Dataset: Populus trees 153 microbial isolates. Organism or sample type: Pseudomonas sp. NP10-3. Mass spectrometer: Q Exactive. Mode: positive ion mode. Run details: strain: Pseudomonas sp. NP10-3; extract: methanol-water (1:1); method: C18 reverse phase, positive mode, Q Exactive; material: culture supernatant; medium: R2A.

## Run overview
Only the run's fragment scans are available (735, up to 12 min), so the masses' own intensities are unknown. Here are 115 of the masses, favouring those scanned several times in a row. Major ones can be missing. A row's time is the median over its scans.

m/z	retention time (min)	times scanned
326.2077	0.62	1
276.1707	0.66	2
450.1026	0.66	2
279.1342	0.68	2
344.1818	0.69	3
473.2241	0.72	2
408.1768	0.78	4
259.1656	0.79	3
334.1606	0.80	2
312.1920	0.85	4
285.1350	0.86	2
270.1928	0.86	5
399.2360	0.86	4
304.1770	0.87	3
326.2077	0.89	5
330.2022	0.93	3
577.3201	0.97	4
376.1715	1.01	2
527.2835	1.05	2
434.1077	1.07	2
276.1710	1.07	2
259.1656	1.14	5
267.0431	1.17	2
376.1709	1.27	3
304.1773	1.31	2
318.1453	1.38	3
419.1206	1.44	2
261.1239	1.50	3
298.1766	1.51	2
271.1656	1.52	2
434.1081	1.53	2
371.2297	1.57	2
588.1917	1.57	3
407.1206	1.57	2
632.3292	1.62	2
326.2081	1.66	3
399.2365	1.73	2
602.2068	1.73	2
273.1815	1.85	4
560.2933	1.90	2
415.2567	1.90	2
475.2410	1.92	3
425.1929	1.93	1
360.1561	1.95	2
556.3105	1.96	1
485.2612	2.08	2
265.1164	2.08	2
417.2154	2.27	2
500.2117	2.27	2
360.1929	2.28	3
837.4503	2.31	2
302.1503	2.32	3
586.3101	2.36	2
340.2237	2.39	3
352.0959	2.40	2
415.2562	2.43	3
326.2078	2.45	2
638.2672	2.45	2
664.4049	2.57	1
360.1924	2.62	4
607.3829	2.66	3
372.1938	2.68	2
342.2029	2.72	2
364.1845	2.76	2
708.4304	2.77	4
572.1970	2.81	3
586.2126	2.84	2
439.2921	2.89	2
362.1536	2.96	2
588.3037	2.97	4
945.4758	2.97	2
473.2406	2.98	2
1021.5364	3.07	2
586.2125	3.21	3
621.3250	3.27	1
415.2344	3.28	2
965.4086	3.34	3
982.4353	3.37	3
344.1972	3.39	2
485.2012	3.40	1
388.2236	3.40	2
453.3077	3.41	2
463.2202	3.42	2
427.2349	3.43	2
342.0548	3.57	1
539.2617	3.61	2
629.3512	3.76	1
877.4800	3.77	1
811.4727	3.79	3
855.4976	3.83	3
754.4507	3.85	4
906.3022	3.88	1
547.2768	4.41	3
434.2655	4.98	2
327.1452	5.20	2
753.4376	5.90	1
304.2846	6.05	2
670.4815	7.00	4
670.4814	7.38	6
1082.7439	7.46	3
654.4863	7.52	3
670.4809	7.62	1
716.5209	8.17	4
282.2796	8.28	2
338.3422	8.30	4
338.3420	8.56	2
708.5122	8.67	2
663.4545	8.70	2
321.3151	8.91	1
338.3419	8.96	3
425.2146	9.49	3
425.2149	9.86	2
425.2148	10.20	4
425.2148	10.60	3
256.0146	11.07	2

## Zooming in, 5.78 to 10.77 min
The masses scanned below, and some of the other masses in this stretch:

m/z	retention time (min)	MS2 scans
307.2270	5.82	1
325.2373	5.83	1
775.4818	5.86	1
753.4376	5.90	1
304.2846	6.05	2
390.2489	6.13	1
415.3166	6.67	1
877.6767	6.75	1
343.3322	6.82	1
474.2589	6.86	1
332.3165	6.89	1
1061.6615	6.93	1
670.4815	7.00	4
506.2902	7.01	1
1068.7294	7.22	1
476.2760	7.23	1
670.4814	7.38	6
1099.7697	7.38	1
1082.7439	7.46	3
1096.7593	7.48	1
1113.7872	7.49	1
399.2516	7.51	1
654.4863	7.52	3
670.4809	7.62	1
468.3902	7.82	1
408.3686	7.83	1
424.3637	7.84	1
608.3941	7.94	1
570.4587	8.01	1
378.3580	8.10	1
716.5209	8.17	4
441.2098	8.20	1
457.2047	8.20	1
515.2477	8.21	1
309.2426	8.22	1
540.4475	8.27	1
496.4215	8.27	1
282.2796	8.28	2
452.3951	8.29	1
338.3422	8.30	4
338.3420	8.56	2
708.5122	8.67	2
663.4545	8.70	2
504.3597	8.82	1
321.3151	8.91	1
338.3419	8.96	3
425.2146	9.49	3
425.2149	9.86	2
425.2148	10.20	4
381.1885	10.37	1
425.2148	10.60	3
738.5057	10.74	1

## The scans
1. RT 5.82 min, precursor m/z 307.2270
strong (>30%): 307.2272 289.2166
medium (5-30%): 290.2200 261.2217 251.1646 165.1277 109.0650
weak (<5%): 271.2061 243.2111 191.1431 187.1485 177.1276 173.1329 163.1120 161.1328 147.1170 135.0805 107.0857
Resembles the [M+H]+ spectrum of FA 18:3;O (m/z 295.2268); the precursor differs by +C. That gives C19H30O3 ([M+H]+). The formula is firmer than the structure.
Annotated peaks:
  147.1170 C11H15+
  161.1328 C12H17+
  163.1120 C11H15O+
  165.1277 C11H17O+
  173.1329 C13H17+
  177.1276 C12H17O+
  187.1485 C14H19+
  191.1431 C13H19O+
  243.2111 C18H27+ (loss of CH2O2 + H2O)
  261.2217 C18H29O+ (loss of CH2O2)
  271.2061 C19H27O+ (loss of 2 H2O)
  289.2166 C19H29O2+ (loss of H2O)
  307.2272 precursor

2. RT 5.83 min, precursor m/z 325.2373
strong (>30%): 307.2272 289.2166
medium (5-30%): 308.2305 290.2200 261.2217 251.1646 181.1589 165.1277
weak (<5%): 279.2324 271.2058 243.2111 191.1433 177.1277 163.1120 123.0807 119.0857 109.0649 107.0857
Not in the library, but it fragments like 13,14-dihydro-15-keto Prostaglandin D2 (CCCCCC(=O)CCC1C(=O)CC(O)C1CC=CCCCC(=O)O) offset by -27.9949 = -CO. Ion C19H33O4+, neutral C19H32O4. The scaffold is a hypothesis.
Annotated peaks:
  163.1120 C11H15O+
  191.1433 C13H19O+
  251.1646 C15H23O3+ (loss of C4H10O)
  271.2058 C19H27O+ (loss of 3 H2O)
  289.2166 C19H29O2+ (loss of 2 H2O)
  307.2272 C19H31O3+ (loss of H2O)

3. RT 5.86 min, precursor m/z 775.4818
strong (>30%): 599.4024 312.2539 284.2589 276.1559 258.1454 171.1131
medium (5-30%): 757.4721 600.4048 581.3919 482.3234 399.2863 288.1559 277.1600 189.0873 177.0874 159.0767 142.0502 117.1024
Precursor loses H2O to 757.4721. By mass alone: 171.1131 C8H15N2O2+, 159.0767 C6H11N2O3+, 142.0502 C6H8NO3+, 117.1024 C5H13N2O+. No confident formula. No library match.

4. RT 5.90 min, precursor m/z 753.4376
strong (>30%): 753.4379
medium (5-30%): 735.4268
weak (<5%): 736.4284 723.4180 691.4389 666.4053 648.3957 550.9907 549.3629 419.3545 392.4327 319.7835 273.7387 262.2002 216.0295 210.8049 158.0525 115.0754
Precursor loses H2O to 735.4268. By mass alone: 115.0754 C6H11O2+. No confident formula. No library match.

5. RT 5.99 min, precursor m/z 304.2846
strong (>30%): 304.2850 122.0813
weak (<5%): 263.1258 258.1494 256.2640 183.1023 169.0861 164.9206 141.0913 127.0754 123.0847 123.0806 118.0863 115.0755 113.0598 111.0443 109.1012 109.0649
Tentatively N,N-bis(2-hydroxyethyl)tridecan-1-amine oxide, CCCCCCCCCCCCC[N+]([O-])(CCO)CCO or a related isomer (C17H37NO3, [M+H]+). (p = 0.68). Likely class: Organonitrogen compounds.
Annotated peaks:
  118.0863 C5H12NO2+
  122.0813 C4H12NO3+
  256.2640 C16H34NO+ (loss of CH4O2)
  304.2850 precursor

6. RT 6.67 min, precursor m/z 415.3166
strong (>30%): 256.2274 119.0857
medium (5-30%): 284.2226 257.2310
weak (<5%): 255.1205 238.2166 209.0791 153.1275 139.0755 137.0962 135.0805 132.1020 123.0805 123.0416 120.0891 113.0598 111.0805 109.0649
Ranked ion formulas (unconfirmed): C22H43N2O5+, score 0.59. The first would be C22H42N2O5 as [M+H]+. Assuming C22H43N2O5+: assigned product ions: 284.2226 C16H30NO3+, 256.2274 C15H30NO2+, 132.1020 C6H14NO2+, 123.0805 C8H11O+, 119.0857 C9H11+, 113.0598 C6H9O2+. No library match.

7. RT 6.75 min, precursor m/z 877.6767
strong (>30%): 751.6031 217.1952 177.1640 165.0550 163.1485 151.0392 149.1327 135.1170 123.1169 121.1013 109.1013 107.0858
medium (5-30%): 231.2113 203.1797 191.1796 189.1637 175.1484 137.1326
By mass alone: 163.1485 C12H19+, 149.1327 C11H17+, 137.1326 C10H17+, 135.1170 C10H15+, 123.1169 C9H15+, 121.1013 C9H13+, 109.1013 C8H13+, 107.0858 C8H11+. No confident formula. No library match.

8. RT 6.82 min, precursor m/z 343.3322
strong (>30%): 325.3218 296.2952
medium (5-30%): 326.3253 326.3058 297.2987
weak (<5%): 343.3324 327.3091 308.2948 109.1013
Ion C20H43N2O2+, likely [M+H]+ of C20H42N2O2; structure open. (p = 0.98).
Annotated peaks:
  296.2952 C19H38NO+ (loss of CH5NO)
  325.3218 C20H41N2O+ (loss of H2O)
  326.3058 C20H40NO2+ (loss of NH3)
  343.3324 precursor

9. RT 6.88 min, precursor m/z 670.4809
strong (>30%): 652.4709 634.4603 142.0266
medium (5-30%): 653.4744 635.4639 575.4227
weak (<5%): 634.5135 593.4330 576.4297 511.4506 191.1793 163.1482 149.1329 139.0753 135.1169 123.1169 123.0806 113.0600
Precursor loses H2O to 652.4709, 2 H2O to 634.4603. Ranked ion formulas (unconfirmed): C35H70NNaO7P+, score 0.21. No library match.

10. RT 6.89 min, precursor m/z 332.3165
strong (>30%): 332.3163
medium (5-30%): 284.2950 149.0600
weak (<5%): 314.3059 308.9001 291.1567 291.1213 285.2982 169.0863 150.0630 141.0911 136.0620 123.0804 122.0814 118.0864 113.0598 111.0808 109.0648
Ion formula probably C19H42NO3+. (p = 0.85).
Annotated peaks:
  109.0648 C7H9O+
  111.0808 C7H11O+
  113.0598 C6H9O2+
  118.0864 C5H12NO2+
  122.0814 C4H12NO3+
  123.0804 C8H11O+
  141.0911 C8H13O2+
  284.2950 C18H38NO+ (loss of CH4O2)
  314.3059 C19H40NO2+ (loss of H2O)
  332.3163 precursor

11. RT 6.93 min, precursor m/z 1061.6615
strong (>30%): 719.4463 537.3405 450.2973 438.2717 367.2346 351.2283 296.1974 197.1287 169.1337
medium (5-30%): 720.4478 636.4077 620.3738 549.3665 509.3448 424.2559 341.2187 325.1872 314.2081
By mass alone: 169.1337 C9H17N2O+. No confident formula. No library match.

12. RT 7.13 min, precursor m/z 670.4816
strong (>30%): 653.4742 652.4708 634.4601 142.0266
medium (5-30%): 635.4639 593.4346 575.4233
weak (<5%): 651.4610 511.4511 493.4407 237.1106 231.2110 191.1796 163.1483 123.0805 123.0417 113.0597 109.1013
Precursor loses H2O to 652.4708, 2 H2O to 634.4601. No confident formula. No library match.

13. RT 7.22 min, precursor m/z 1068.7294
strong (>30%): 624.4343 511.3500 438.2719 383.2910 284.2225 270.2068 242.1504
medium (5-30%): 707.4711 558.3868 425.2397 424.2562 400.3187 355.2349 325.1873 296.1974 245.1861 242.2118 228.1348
No confident formula. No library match.

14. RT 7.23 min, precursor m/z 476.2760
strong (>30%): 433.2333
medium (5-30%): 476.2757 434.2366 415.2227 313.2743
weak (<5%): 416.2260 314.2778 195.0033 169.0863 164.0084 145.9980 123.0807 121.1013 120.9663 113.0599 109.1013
[M+Na]+ of LPE 16:0, C21H44NO7P; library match, given at the level the spectrum supports. The spectrum gives chain length, not branching or attachment site. (lysophosphatidylethanolamine).
Annotated peaks:
  145.9980 C2H6NNaO3P+
  164.0084 C2H8NNaO4P+
  195.0033 C3H9NaO6P+
  313.2743 C19H37O3+
  415.2227 C19H37NaO6P+ (loss of C2H7NO)
  433.2333 C19H39NaO7P+ (loss of C2H5N)
  476.2757 precursor

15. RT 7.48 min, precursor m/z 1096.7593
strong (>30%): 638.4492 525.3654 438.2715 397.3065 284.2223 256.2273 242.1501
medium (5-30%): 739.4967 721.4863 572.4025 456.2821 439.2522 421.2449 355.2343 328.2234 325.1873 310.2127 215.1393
Tentatively Syringafactin C, CCCCCCCC(O)CC(=O)NC(CC(C)C)C(=O)NC(CC(C)C)C(=O)NC(CCC(N)=O)C(=O)NC(CC(C)C)C(=O)NC(C(=O)NC(C(=O)NC(CC(C)C)C(=O)NC(CC(C)C)C(=O)O)C(C)CC)C(C)O or a related isomer (C55H101N9O13, [M+H]+). (p = 0.52). Likely class: Polypeptides.
Annotated peaks:
  215.1393 C10H19N2O3+
  242.1501 C11H20N3O3+
  256.2273 C15H30NO2+
  284.2223 C16H30NO3+
  310.2127 C16H28N3O3+
  328.2234 C16H30N3O4+
  439.2522 C16H35N6O8+

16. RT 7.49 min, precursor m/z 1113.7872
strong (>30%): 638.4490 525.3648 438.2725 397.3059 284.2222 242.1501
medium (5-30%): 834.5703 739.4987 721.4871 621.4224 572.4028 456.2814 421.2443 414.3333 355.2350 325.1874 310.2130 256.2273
Appears at about the same time as scan 15, and together they fit one molecule, C55H101N9O13, as [M+H]+ there and [M+NH4]+ here. Tentatively Syringafactin C, CCCCCCCC(O)CC(=O)NC(CC(C)C)C(=O)NC(CC(C)C)C(=O)NC(CCC(N)=O)C(=O)NC(CC(C)C)C(=O)NC(C(=O)NC(C(=O)NC(CC(C)C)C(=O)NC(CC(C)C)C(=O)O)C(C)CC)C(C)O or a related isomer (C55H101N9O13, [M+NH4]+). (p = 0.52). Likely class: Polypeptides.
Annotated peaks:
  242.1501 C11H20N3O3+
  256.2273 C15H30NO2+
  284.2222 C16H30NO3+
  310.2130 C16H28N3O3+
  397.3059 C22H41N2O4+

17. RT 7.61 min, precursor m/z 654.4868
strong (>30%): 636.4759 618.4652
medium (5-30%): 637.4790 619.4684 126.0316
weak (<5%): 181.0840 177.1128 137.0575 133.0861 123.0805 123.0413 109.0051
Ion formula probably C37H69NO6P+. (p = 0.72).
Candidates for C37H68NO6P [M+H]+, with the chance of each:
  CC(CCC(O)C(O)C(O)COP(=O)(O)CCN)C1CCC2(C)C1CCC1(C)C2CCC2C3(C)CCCC(C)(C)C3CCC21C (in silico), p=0.14
  other, p=0.86
Annotated peaks:
  126.0316 C2H9NO3P+
  618.4652 C37H65NO4P+ (loss of 2 H2O)
  636.4759 C37H67NO5P+ (loss of H2O)

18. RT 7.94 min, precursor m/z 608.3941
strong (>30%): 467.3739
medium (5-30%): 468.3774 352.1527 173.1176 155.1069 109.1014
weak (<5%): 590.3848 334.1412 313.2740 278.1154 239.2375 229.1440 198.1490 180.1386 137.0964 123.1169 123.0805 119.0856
The ion is C30H59NO9P+. (p = 1.00). Likely class: Glycerophospholipids.
Annotated peaks:
  109.1014 C8H13+
  155.1069 C9H15O2+
  173.1176 C9H17O3+
  352.1527 C14H27NO7P+
  467.3739 C28H51O5+

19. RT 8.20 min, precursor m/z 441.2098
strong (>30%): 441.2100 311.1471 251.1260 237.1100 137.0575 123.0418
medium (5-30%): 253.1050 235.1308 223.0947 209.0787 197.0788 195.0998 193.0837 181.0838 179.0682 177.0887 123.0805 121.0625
Ion C20H34NaO9+, likely [M+Na]+ of C20H34O9; structure open. (p = 0.86).
Annotated peaks:
  121.0625 C6H10NaO+
  123.0418 C5H8NaO2+
  123.0805 C8H11O+
  137.0575 C6H10NaO2+
  177.0887 C9H14NaO2+
  179.0682 C8H12NaO3+
  181.0838 C8H14NaO3+
  193.0837 C9H14NaO3+
  195.0998 C9H16NaO3+
  197.0788 C8H14NaO4+
  209.0787 C9H14NaO4+
  223.0947 C10H16NaO4+
  235.1308 C12H20NaO3+
  237.1100 C11H18NaO4+
  251.1260 C12H20NaO4+
  253.1050 C11H18NaO5+
  311.1471 C14H24NaO6+
  441.2100 precursor

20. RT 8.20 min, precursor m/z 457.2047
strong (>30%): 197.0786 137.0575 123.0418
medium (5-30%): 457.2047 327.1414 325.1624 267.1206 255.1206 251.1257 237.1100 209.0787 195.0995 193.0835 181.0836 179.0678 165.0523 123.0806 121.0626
Ion C20H34NaO10+, likely [M+Na]+ of C20H34O10; structure open. (p = 0.84).
Annotated peaks:
  121.0626 C6H10NaO+
  123.0418 C5H8NaO2+
  123.0806 C8H11O+
  137.0575 C6H10NaO2+
  165.0523 C7H10NaO3+
  179.0678 C8H12NaO3+
  181.0836 C8H14NaO3+
  193.0835 C9H14NaO3+
  195.0995 C9H16NaO3+
  197.0786 C8H14NaO4+
  209.0787 C9H14NaO4+
  237.1100 C11H18NaO4+
  251.1257 C12H20NaO4+
  255.1206 C11H20NaO5+
  267.1206 C12H20NaO5+
  325.1624 C15H26NaO6+
  327.1414 C14H24NaO7+
  457.2047 precursor

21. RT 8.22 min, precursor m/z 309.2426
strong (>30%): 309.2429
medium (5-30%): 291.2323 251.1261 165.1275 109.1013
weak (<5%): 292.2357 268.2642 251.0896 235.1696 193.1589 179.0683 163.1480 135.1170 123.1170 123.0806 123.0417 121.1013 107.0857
The ion is C19H33O3+. (p = 0.99).
Annotated peaks:
  107.0857 C8H11+
  109.1013 C8H13+
  121.1013 C9H13+
  123.0806 C8H11O+
  123.1170 C9H15+
  135.1170 C10H15+
  163.1480 C12H19+
  165.1275 C11H17O+
  193.1589 C13H21O+
  235.1696 C15H23O2+ (loss of C4H10O)
  291.2323 C19H31O2+ (loss of H2O)
  309.2429 precursor

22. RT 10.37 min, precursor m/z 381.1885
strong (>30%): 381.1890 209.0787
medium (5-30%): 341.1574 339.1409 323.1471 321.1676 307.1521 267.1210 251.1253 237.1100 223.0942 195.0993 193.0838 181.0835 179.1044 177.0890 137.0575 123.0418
Ion C18H30NaO7+, likely [M+Na]+ of C18H30O7; structure open. (p = 0.93).
Annotated peaks:
  123.0418 C5H8NaO2+
  137.0575 C6H10NaO2+
  177.0890 C9H14NaO2+
  179.1044 C9H16NaO2+
  181.0835 C8H14NaO3+
  193.0838 C9H14NaO3+
  195.0993 C9H16NaO3+
  209.0787 C9H14NaO4+
  223.0942 C10H16NaO4+
  237.1100 C11H18NaO4+
  251.1253 C12H20NaO4+
  267.1210 C12H20NaO5+
  307.1521 C15H24NaO5+ (loss of C3H6O2)
  321.1676 C16H26NaO5+ (loss of C2H4O2)
  323.1471 C15H24NaO6+ (loss of C3H6O)
  339.1409 C15H24NaO7+ (loss of C3H6)
  341.1574 C15H26NaO7+ (loss of C3H4)
  381.1890 precursor

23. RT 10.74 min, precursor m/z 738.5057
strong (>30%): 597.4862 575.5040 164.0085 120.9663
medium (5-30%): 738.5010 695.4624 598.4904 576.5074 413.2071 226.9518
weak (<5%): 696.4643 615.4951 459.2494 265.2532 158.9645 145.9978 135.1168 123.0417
Ion C39H74NNaO8P+, likely [M+Na]+ of C39H74NO8P; structure open. (p = 0.92). Likely class: Glycerophospholipids.
Annotated peaks:
  164.0085 C2H8NNaO4P+
  413.2071 C19H35NaO6P+
  695.4624 C37H69NaO8P+ (loss of C2H5N)
  738.5010 precursor

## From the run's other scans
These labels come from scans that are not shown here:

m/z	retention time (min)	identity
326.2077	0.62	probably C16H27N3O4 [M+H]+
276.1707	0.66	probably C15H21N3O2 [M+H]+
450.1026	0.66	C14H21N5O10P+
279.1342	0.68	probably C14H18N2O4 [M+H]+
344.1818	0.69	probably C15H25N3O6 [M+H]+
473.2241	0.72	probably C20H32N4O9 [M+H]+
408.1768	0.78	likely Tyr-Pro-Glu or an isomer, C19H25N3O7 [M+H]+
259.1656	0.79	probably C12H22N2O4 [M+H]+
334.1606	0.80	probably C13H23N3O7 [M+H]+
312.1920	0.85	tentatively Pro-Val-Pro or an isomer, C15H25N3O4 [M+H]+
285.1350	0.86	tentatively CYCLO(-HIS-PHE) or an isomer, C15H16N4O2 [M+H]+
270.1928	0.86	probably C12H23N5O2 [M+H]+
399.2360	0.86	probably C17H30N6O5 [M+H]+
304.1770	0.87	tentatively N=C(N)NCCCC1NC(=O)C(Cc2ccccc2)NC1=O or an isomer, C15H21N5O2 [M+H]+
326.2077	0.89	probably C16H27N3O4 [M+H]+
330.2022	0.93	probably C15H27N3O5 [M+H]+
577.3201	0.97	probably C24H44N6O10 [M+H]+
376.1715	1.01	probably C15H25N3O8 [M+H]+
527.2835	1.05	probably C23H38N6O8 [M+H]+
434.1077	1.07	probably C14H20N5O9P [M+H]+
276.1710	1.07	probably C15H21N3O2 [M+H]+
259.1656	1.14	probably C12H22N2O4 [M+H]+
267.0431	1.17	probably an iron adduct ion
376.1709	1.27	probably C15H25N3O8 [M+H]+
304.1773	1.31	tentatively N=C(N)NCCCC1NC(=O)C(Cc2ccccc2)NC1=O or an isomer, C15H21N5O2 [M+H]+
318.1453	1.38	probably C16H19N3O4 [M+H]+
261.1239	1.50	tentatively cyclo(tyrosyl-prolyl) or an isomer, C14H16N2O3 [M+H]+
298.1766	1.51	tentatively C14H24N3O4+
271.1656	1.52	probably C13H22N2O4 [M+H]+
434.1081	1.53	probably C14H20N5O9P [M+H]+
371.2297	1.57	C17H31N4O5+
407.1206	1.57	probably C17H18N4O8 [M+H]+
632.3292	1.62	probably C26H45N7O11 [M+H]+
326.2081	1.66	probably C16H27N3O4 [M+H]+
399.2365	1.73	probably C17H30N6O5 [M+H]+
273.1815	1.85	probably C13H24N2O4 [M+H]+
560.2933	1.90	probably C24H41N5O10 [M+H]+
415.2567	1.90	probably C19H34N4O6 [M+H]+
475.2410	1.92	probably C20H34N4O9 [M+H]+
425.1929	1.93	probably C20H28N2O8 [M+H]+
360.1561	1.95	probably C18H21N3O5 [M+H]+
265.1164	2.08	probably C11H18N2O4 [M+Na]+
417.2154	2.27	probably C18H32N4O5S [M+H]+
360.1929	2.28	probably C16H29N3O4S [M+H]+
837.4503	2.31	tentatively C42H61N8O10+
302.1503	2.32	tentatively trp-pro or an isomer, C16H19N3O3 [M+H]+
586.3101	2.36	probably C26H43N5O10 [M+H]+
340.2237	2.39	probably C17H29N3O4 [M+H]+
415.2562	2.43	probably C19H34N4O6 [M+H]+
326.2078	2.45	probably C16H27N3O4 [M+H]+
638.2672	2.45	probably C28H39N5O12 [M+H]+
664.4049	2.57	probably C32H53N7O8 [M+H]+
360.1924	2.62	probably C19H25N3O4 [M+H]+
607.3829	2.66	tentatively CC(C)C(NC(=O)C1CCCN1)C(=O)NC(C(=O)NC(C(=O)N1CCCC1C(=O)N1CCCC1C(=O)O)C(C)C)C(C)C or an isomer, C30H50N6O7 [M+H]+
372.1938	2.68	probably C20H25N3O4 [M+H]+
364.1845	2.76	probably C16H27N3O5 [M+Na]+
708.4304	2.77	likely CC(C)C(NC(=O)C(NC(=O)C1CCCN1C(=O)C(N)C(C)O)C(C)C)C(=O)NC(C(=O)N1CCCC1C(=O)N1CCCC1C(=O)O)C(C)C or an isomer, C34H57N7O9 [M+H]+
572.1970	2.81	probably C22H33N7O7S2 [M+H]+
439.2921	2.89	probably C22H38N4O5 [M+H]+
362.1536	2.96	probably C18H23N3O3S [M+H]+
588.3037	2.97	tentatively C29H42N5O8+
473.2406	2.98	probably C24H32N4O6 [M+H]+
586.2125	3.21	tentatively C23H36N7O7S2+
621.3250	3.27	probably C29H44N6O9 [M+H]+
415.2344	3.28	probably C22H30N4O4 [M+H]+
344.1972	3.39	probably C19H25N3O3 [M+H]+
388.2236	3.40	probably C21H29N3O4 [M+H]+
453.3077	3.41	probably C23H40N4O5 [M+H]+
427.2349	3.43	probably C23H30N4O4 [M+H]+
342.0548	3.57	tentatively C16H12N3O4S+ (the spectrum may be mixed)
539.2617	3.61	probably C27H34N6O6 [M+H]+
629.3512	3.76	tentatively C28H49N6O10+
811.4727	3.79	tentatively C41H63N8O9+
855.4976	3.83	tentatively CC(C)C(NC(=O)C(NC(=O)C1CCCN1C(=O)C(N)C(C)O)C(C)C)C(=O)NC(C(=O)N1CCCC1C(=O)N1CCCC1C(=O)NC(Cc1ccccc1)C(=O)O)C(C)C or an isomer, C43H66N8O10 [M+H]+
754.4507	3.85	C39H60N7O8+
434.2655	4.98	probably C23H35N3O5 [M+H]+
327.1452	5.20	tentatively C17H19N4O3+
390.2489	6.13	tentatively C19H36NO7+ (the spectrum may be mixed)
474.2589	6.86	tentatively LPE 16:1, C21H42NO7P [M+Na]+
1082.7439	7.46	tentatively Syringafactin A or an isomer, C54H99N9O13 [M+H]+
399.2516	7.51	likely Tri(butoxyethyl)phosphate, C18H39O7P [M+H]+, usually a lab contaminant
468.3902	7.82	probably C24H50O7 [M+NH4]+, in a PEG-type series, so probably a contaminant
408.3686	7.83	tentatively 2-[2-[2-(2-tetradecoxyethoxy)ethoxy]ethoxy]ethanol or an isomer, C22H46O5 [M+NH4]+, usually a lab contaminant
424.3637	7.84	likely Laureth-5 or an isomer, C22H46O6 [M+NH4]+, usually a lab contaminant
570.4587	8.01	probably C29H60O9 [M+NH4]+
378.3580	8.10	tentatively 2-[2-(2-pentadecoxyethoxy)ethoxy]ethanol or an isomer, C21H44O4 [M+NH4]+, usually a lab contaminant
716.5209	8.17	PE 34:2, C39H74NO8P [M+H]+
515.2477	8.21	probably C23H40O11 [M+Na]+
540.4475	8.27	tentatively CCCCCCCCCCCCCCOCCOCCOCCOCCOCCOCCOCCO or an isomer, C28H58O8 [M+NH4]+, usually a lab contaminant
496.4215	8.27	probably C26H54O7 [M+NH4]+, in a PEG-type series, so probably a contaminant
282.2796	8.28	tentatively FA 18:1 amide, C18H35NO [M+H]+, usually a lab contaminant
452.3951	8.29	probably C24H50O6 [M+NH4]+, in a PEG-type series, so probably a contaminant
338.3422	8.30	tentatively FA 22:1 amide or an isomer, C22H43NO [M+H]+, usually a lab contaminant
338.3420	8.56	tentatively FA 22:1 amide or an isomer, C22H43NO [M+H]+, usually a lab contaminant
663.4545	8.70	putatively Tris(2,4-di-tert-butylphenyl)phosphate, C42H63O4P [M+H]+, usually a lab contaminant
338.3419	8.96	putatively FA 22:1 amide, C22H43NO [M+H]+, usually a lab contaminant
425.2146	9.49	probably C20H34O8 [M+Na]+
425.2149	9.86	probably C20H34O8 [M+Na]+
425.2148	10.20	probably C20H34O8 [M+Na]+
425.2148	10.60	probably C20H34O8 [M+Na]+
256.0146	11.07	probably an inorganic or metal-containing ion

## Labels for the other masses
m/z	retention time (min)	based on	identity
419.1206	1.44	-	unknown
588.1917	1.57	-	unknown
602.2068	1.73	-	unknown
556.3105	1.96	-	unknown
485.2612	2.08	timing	probably [2M+H]+ of the molecule that gives 265.1164 (C11H18N2O4)
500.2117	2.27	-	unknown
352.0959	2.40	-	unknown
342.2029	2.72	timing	probably [M+H]+ of the molecule that gives 364.1845 (C16H27N3O5)
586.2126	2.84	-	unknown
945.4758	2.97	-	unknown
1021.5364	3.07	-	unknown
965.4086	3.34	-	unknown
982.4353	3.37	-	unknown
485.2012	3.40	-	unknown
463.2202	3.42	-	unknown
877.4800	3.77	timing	probably [M+Na]+ of the molecule that gives 855.4976 (C43H66N8O10)
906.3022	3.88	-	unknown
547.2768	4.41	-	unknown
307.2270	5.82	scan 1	probably C19H30O3 [M+H]+
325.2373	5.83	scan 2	C19H33O4+
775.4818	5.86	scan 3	unknown
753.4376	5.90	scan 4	unknown
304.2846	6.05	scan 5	tentatively N,N-bis(2-hydroxyethyl)tridecan-1-amine oxide or an isomer, C17H37NO3 [M+H]+, usually a lab contaminant
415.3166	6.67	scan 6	unknown
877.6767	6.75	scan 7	unknown
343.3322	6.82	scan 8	probably C20H42N2O2 [M+H]+
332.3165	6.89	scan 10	tentatively C19H42NO3+
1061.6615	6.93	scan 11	unknown
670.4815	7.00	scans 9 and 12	unknown
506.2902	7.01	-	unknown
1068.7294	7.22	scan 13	unknown
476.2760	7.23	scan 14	putatively LPE 16:0, C21H44NO7P [M+Na]+
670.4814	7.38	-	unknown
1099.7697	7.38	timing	probably [M+NH4]+ of the molecule that gives 1082.7439 (tentatively Syringafactin A or an isomer)
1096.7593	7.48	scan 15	tentatively Syringafactin C or an isomer, C55H101N9O13 [M+H]+
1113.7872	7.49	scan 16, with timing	probably [M+NH4]+ of the molecule that gives 1096.7593 (tentatively Syringafactin C or an isomer)
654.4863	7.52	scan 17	tentatively C37H69NO6P+
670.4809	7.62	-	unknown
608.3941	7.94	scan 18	C30H59NO9P+
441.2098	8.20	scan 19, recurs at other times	probably C20H34O9 [M+Na]+ (perhaps background, or a peak's tail)
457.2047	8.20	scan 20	probably C20H34O10 [M+Na]+
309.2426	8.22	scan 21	C19H33O3+
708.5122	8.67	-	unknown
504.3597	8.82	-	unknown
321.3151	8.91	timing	probably [M+H-NH3]+ of the molecule that gives 338.3419 (putatively FA 22:1 amide), usually a lab contaminant
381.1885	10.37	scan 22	probably C18H30O7 [M+Na]+
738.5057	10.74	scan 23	probably C39H74NO8P [M+Na]+

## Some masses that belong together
- At 2.08 min, 2 masses probably come from one molecule, C11H18N2O4: 265.1164 [M+Na]+ and 485.2612 [2M+H]+.
- At 2.76 min, 2 masses probably come from one molecule, C16H27N3O5: 364.1845 [M+Na]+ and 342.2029 [M+H]+.
- At 3.83 min, 2 masses probably come from one molecule, tentatively CC(C)C(NC(=O)C(NC(=O)C1CCCN1C(=O)C(N)C(C)O)C(C)C)C(=O)NC(C(=O)N1CCCC1C(=O)N1CCCC1C(=O)NC(Cc1ccccc1)C(=O)O)C(C)C or an isomer (C43H66N8O10): 855.4976 [M+H]+ and 877.4800 [M+Na]+.
- At 7.46 min, 2 masses probably come from one molecule, tentatively Syringafactin A or an isomer (C54H99N9O13): 1082.7439 [M+H]+ and 1099.7697 [M+NH4]+.
- At 7.48 min, 2 masses probably come from one molecule, tentatively Syringafactin C or an isomer (C55H101N9O13): 1096.7593 [M+H]+ and 1113.7872 [M+NH4]+.
- At 8.96 min, 2 masses probably come from one molecule, putatively FA 22:1 amide (C22H43NO), usually a lab contaminant: 338.3419 [M+H]+ and 321.3151 [M+H-NH3]+.